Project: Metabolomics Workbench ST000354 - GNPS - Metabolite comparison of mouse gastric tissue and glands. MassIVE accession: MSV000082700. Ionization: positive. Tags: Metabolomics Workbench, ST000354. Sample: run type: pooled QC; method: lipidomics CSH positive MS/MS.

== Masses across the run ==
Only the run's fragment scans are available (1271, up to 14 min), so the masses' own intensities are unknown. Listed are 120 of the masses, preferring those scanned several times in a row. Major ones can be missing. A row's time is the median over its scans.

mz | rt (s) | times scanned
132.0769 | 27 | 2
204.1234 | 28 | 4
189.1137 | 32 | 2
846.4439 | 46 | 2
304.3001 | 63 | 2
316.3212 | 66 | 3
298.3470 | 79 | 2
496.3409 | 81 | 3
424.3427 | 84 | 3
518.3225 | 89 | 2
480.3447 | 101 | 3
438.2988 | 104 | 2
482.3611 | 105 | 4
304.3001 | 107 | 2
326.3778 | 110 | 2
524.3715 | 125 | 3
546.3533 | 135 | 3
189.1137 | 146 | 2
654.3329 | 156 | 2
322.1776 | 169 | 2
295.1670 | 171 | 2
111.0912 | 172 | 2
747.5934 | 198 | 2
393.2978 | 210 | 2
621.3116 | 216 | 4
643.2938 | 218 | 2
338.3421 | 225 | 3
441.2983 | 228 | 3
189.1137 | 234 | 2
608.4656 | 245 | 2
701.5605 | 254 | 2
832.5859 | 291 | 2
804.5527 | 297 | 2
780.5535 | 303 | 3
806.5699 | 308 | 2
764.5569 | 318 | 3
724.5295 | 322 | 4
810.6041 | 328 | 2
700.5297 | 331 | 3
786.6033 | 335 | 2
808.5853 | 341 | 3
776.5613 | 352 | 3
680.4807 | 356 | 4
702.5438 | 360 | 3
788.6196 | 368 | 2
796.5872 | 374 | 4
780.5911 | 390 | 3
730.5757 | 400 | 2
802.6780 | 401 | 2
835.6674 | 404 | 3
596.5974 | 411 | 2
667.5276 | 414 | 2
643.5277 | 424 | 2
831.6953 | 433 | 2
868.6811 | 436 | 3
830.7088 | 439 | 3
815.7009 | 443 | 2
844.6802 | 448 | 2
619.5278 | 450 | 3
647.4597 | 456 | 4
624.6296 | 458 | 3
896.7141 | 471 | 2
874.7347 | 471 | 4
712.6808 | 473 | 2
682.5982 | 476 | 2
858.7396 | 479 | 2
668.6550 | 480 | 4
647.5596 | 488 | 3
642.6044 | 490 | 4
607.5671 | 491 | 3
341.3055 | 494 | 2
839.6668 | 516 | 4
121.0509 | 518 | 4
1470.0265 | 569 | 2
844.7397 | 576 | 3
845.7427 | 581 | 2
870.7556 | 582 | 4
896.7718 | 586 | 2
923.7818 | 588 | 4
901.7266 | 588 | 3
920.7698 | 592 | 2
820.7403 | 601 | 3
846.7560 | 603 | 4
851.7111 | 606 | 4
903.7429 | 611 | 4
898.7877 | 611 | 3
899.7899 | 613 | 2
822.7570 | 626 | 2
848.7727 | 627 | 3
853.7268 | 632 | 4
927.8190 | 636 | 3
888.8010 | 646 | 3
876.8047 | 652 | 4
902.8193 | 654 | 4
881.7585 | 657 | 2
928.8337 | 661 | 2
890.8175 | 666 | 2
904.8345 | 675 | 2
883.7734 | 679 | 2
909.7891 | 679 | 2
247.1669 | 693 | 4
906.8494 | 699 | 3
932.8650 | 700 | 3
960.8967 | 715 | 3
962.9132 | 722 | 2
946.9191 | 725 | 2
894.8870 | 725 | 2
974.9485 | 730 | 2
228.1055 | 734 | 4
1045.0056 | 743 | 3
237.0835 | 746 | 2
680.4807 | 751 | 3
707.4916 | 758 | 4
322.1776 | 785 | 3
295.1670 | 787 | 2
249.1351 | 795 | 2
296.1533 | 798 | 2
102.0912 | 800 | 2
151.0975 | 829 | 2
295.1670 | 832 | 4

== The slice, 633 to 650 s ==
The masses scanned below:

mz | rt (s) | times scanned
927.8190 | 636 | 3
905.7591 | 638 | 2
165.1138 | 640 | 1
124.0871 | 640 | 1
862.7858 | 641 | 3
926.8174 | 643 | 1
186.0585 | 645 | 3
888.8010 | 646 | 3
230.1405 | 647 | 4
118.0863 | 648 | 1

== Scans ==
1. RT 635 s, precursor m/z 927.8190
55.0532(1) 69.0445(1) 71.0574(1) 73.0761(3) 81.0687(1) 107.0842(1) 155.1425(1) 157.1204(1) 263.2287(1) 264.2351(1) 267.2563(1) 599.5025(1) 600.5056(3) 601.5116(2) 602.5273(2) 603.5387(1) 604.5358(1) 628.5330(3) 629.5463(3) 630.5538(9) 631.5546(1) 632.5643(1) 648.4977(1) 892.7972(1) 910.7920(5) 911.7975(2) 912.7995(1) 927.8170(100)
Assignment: Fragments with one fitting formula: 155.1425 C10H19O+, 73.0761 C3H9N2+, 69.0445 C3H5N2+.

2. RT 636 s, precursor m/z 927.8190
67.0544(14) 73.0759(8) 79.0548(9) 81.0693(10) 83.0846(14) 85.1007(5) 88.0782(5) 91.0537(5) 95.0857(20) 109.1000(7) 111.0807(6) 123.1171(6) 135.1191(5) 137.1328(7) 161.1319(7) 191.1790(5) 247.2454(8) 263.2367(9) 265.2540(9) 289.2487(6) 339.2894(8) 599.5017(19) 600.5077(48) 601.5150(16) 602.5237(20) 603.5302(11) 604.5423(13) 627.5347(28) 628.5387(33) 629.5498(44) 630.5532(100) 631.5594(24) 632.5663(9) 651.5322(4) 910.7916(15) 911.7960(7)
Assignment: Mass differences fit NH3 to 910.7916. Fragments with one fitting formula: 161.1319 C12H17+, 137.1328 C10H17+, 123.1171 C9H15+, 111.0807 C7H11O+, 95.0857 C7H11+, 91.0537 C7H7+, 85.1007 C6H13+, 81.0693 C6H9+, 73.0759 C3H9N2+, 67.0544 C5H7+.

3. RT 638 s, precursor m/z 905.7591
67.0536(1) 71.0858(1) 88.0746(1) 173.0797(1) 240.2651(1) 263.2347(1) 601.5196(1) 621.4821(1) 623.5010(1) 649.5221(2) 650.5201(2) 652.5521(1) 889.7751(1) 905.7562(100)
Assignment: Tentative composition C57H102NaO6+.

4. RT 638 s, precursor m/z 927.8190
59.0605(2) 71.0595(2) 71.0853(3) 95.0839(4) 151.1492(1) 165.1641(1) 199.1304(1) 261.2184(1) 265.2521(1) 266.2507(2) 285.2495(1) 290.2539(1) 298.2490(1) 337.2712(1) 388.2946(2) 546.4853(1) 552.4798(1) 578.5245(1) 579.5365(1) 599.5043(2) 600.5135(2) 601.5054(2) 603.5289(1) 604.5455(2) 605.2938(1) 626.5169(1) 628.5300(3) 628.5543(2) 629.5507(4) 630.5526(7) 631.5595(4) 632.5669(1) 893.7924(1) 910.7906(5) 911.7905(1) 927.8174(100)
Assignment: Mass differences fit NH3 to 910.7906. Fragments with one fitting formula: 165.1641 C12H21+, 71.0853 C5H11+, 59.0605 C2H7N2+.

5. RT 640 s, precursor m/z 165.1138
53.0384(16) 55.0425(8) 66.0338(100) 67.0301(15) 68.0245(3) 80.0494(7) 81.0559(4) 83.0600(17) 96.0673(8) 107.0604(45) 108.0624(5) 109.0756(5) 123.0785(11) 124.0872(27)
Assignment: The ion is C8H13N4+. Confidence 1.00.
Assigned peaks: 124.0872 = C6H10N3+ | 123.0785 = C6H9N3+• | 109.0756 = C6H9N2+ | 107.0604 = C6H7N2+ | 83.0600 = C4H7N2+ | 80.0494 = C5H6N+ | 66.0338 = C4H4N+ | 53.0384 = C4H5+

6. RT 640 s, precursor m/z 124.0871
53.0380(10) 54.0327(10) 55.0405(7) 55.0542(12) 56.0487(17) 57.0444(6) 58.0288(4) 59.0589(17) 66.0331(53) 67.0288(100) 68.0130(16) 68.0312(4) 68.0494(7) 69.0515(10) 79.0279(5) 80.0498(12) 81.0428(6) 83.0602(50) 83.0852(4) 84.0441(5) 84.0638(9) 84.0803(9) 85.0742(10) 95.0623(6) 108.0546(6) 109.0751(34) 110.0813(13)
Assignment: The ion is C6H10N3+. Confidence 1.00.
Assigned peaks: 108.0546 = C5H6N3+ | 84.0803 = C5H10N+ | 83.0602 = C4H7N2+ | 80.0498 = C5H6N+ | 68.0494 = C4H6N+ | 67.0288 = C3H3N2+ | 66.0331 = C4H4N+ | 57.0444 = C2H5N2+ | 56.0487 = C3H6N+ | 55.0542 = C4H7+ | 54.0327 = C3H4N+ | 53.0380 = C4H5+

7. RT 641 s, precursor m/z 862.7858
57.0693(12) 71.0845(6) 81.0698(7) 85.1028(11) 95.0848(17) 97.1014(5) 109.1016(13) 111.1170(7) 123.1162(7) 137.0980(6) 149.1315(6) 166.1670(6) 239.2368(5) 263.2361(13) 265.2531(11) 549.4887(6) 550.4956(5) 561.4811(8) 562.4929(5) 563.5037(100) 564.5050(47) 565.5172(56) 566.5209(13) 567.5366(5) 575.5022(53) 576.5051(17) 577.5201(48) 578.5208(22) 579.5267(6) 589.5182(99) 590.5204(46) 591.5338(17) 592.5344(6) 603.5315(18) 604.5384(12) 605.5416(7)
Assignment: Level 3: TG 51:2 | C54H100O6 | [M+NH4]+.
Assigned peaks: 603.5315 = C39H71O4+ | 591.5338 = C38H71O4+ | 589.5182 = C38H69O4+ | 577.5201 = C37H69O4+ | 575.5022 = C37H67O4+ | 565.5172 = C36H69O4+ | 563.5037 = C36H67O4+ | 549.4887 = C35H65O4+ | 265.2531 = C18H33O+ | 263.2361 = C18H31O+ | 239.2368 = C16H31O+ | 149.1315 = C11H17+ | 123.1162 = C9H15+ | 111.1170 = C8H15+ | 109.1016 = C8H13+ | 97.1014 = C7H13+ | 95.0848 = C7H11+ | 81.0698 = C6H9+ | 71.0845 = C5H11+ | 57.0693 = C4H9+

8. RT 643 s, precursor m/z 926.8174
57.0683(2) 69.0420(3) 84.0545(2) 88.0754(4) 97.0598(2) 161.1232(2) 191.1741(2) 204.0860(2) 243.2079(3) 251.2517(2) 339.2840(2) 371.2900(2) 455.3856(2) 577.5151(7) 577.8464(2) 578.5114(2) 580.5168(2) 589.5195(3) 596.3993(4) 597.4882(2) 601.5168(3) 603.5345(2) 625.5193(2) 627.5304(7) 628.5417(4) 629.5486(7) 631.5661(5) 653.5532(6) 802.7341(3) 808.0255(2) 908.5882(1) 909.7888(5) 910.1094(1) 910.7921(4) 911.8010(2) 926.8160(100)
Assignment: The ion is C59H108NO6+.

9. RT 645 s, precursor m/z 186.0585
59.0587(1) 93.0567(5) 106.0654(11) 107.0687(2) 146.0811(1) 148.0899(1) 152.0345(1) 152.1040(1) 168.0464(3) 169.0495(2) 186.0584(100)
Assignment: Ion C8H12NO2S+, likely [M+H]+ of C8H11NO2S; structure open. A better scan would help confirm this. Confidence 0.93.
Assigned peaks: 186.0584 = C8H12NO2S+ precursor | 106.0654 = C7H8N+ | 93.0567 = C6H7N+•

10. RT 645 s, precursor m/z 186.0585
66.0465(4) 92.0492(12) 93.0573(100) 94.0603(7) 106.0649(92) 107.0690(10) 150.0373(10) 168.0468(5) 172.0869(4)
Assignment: Ion C8H12NO2S+, likely [M+H]+ of C8H11NO2S; structure open. Confidence 0.99. Likely class: Pyridines and derivatives.
Assigned peaks: 168.0468 = C8H10NOS+ | 150.0373 = C8H8NS+ | 106.0649 = C7H8N+ | 93.0573 = C6H7N+• | 92.0492 = C6H6N+

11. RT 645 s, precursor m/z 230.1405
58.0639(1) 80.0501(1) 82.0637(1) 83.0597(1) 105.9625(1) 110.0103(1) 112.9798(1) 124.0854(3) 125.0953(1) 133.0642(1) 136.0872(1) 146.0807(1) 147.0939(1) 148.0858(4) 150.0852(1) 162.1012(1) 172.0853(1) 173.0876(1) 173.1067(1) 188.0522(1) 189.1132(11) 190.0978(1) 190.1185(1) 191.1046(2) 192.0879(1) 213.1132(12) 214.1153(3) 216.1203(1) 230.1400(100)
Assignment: Tentative composition C12H16N5+. Confidence 0.80.
Assigned peaks: 230.1400 = C12H16N5+ precursor | 213.1132 = C12H13N4+ | 189.1132 = C10H13N4+ | 173.1067 = C11H13N2+ | 148.0858 = C8H10N3+ | 136.0872 = C7H10N3+ | 83.0597 = C4H7N2+ | 80.0501 = C5H6N+

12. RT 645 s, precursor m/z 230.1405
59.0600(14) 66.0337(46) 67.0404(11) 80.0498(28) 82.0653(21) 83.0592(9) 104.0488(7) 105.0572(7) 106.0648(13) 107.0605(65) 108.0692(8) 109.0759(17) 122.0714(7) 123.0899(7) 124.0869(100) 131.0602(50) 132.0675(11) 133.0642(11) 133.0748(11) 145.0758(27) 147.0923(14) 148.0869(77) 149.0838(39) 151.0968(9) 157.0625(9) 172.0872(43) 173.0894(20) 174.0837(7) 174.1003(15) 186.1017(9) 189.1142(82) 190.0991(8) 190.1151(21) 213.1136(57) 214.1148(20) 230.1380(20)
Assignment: Tentative composition C12H16N5+. A better scan would help confirm this. Confidence 0.78.
Assigned peaks: 230.1380 = C12H16N5+ precursor | 213.1136 = C12H13N4+ | 186.1017 = C11H12N3+ | 172.0872 = C10H10N3+ | 151.0968 = C7H11N4+ | 148.0869 = C8H10N3+ | 147.0923 = C9H11N2+ | 145.0758 = C9H9N2+ | 133.0748 = C8H9N2+ | 132.0675 = C8H8N2+• | 131.0602 = C8H7N2+ | 124.0869 = C6H10N3+ | 122.0714 = C6H8N3+ | 109.0759 = C6H9N2+ | 107.0605 = C6H7N2+ | 106.0648 = C7H8N+ | 104.0488 = C7H6N+ | 83.0592 = C4H7N2+ | 82.0653 = C5H8N+ | 80.0498 = C5H6N+ | 66.0337 = C4H4N+ | 59.0600 = C2H7N2+

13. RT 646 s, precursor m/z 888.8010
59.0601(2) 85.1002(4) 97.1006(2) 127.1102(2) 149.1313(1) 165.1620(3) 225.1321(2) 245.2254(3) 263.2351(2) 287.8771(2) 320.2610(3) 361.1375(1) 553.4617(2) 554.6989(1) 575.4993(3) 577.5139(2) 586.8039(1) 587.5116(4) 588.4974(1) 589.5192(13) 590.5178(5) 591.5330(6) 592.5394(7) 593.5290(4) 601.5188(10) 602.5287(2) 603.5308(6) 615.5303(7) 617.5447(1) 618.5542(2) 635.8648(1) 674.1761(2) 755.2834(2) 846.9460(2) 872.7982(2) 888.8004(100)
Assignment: The ion is C56H106NO6+.

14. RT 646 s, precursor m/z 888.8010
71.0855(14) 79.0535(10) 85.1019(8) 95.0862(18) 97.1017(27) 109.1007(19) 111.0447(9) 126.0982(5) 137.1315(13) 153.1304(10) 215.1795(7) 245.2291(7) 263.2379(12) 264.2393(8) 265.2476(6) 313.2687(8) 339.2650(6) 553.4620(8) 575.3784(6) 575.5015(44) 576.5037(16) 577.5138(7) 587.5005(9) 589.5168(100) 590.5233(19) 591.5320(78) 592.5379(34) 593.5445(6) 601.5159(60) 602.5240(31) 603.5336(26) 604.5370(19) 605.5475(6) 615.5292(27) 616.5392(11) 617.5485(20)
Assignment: Lipid: TG 53:3 (C56H102O6, [M+NH4]+).
Assigned peaks: 617.5485 = C40H73O4+ | 616.5392 = C40H72O4+• | 605.5475 = C39H73O4+ | 603.5336 = C39H71O4+ | 602.5240 = C39H70O4+• | 601.5159 = C39H69O4+ | 591.5320 = C38H71O4+ | 590.5233 = C38H70O4+• | 589.5168 = C38H69O4+ | 587.5005 = C38H67O4+ | 575.5015 = C37H67O4+ | 215.1795 = C16H23+ | 137.1315 = C10H17+ | 111.0447 = C6H7O2+ | 109.1007 = C8H13+ | 97.1017 = C7H13+ | 95.0862 = C7H11+ | 85.1019 = C6H13+ | 79.0535 = C6H7+ | 71.0855 = C5H11+

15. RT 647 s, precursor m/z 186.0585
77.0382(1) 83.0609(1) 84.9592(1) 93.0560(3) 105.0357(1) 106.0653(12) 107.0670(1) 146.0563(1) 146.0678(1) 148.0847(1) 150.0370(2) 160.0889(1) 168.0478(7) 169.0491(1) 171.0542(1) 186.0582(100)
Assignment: Ion C8H12NO2S+, likely [M+H]+ of C8H11NO2S; structure open. Confidence 0.76.
Assigned peaks: 186.0582 = C8H12NO2S+ precursor | 168.0478 = C8H10NOS+ | 150.0370 = C8H8NS+ | 106.0653 = C7H8N+ | 105.0357 = C4H9OS+ | 77.0382 = C6H5+

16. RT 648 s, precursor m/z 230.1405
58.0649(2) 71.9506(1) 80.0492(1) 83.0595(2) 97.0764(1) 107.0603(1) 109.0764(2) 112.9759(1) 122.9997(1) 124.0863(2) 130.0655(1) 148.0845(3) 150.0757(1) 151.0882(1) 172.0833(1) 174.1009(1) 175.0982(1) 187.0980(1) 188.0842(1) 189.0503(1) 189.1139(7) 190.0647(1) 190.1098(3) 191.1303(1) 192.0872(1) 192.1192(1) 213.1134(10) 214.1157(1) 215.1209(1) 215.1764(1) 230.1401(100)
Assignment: Tentative composition C12H16N5+. Confidence 0.64.
Assigned peaks: 230.1401 = C12H16N5+ precursor | 213.1134 = C12H13N4+ | 189.1139 = C10H13N4+ | 187.0980 = C10H11N4+ | 175.0982 = C9H11N4+ | 130.0655 = C9H8N+ | 124.0863 = C6H10N3+ | 109.0764 = C6H9N2+ | 107.0603 = C6H7N2+ | 97.0764 = C5H9N2+ | 83.0595 = C4H7N2+ | 80.0492 = C5H6N+ | 58.0649 = C3H8N+

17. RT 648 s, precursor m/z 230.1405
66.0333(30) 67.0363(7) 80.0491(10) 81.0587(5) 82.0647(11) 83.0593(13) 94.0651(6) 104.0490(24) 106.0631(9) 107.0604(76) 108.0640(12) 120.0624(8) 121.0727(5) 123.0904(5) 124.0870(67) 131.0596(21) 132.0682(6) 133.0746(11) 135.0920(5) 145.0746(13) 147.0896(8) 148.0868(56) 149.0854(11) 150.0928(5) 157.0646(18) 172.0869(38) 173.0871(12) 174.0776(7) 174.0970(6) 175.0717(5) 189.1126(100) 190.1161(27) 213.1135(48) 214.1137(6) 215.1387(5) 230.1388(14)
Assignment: Tentative composition C12H16N5+. Confidence 0.80.
Assigned peaks: 230.1388 = C12H16N5+ precursor | 213.1135 = C12H13N4+ | 189.1126 = C10H13N4+ | 174.0776 = C8H8N5+ | 172.0869 = C10H10N3+ | 148.0868 = C8H10N3+ | 135.0920 = C8H11N2+ | 131.0596 = C8H7N2+ | 124.0870 = C6H10N3+ | 107.0604 = C6H7N2+ | 104.0490 = C7H6N+ | 94.0651 = C6H8N+ | 83.0593 = C4H7N2+ | 82.0647 = C5H8N+ | 80.0491 = C5H6N+ | 66.0333 = C4H4N+

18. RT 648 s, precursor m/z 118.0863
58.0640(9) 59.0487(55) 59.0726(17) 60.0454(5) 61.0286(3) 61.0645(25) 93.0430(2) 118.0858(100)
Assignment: The ion is C5H12NO2+. Confidence 1.00.
Assigned peaks: 118.0858 = C5H12NO2+ precursor | 61.0645 = C3H9O+ | 61.0286 = C2H5O2+ | 59.0487 = C3H7O+ | 58.0640 = C3H8N+
Chance of each structure for C5H12NO2 [M]+: methoxycarbonyl(trimethyl)azanium, COC(=O)[N+](C)(C)C 0.25 | C[N+](C)(C)COC=O (in silico) 0.04 | none of these 0.71

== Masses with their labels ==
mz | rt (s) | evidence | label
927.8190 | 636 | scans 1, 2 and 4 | unknown
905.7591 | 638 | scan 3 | tentatively C57H102NaO6+
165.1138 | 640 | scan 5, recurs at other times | C8H13N4+ (perhaps background, or a peak's tail)
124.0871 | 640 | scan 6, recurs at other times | C6H10N3+ (perhaps background, or a peak's tail)
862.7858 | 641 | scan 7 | TG 51:2, C54H100O6 [M+NH4]+
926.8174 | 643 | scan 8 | probably C59H108NO6+
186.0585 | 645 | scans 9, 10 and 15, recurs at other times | probably C8H11NO2S [M+H]+ (perhaps background, or a peak's tail)
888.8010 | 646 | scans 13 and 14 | TG 53:3, C56H102O6 [M+NH4]+
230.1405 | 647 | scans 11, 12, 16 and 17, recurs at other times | tentatively C12H16N5+ (perhaps background, or a peak's tail)
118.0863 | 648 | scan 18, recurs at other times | C5H12NO2+ (perhaps background, or a peak's tail)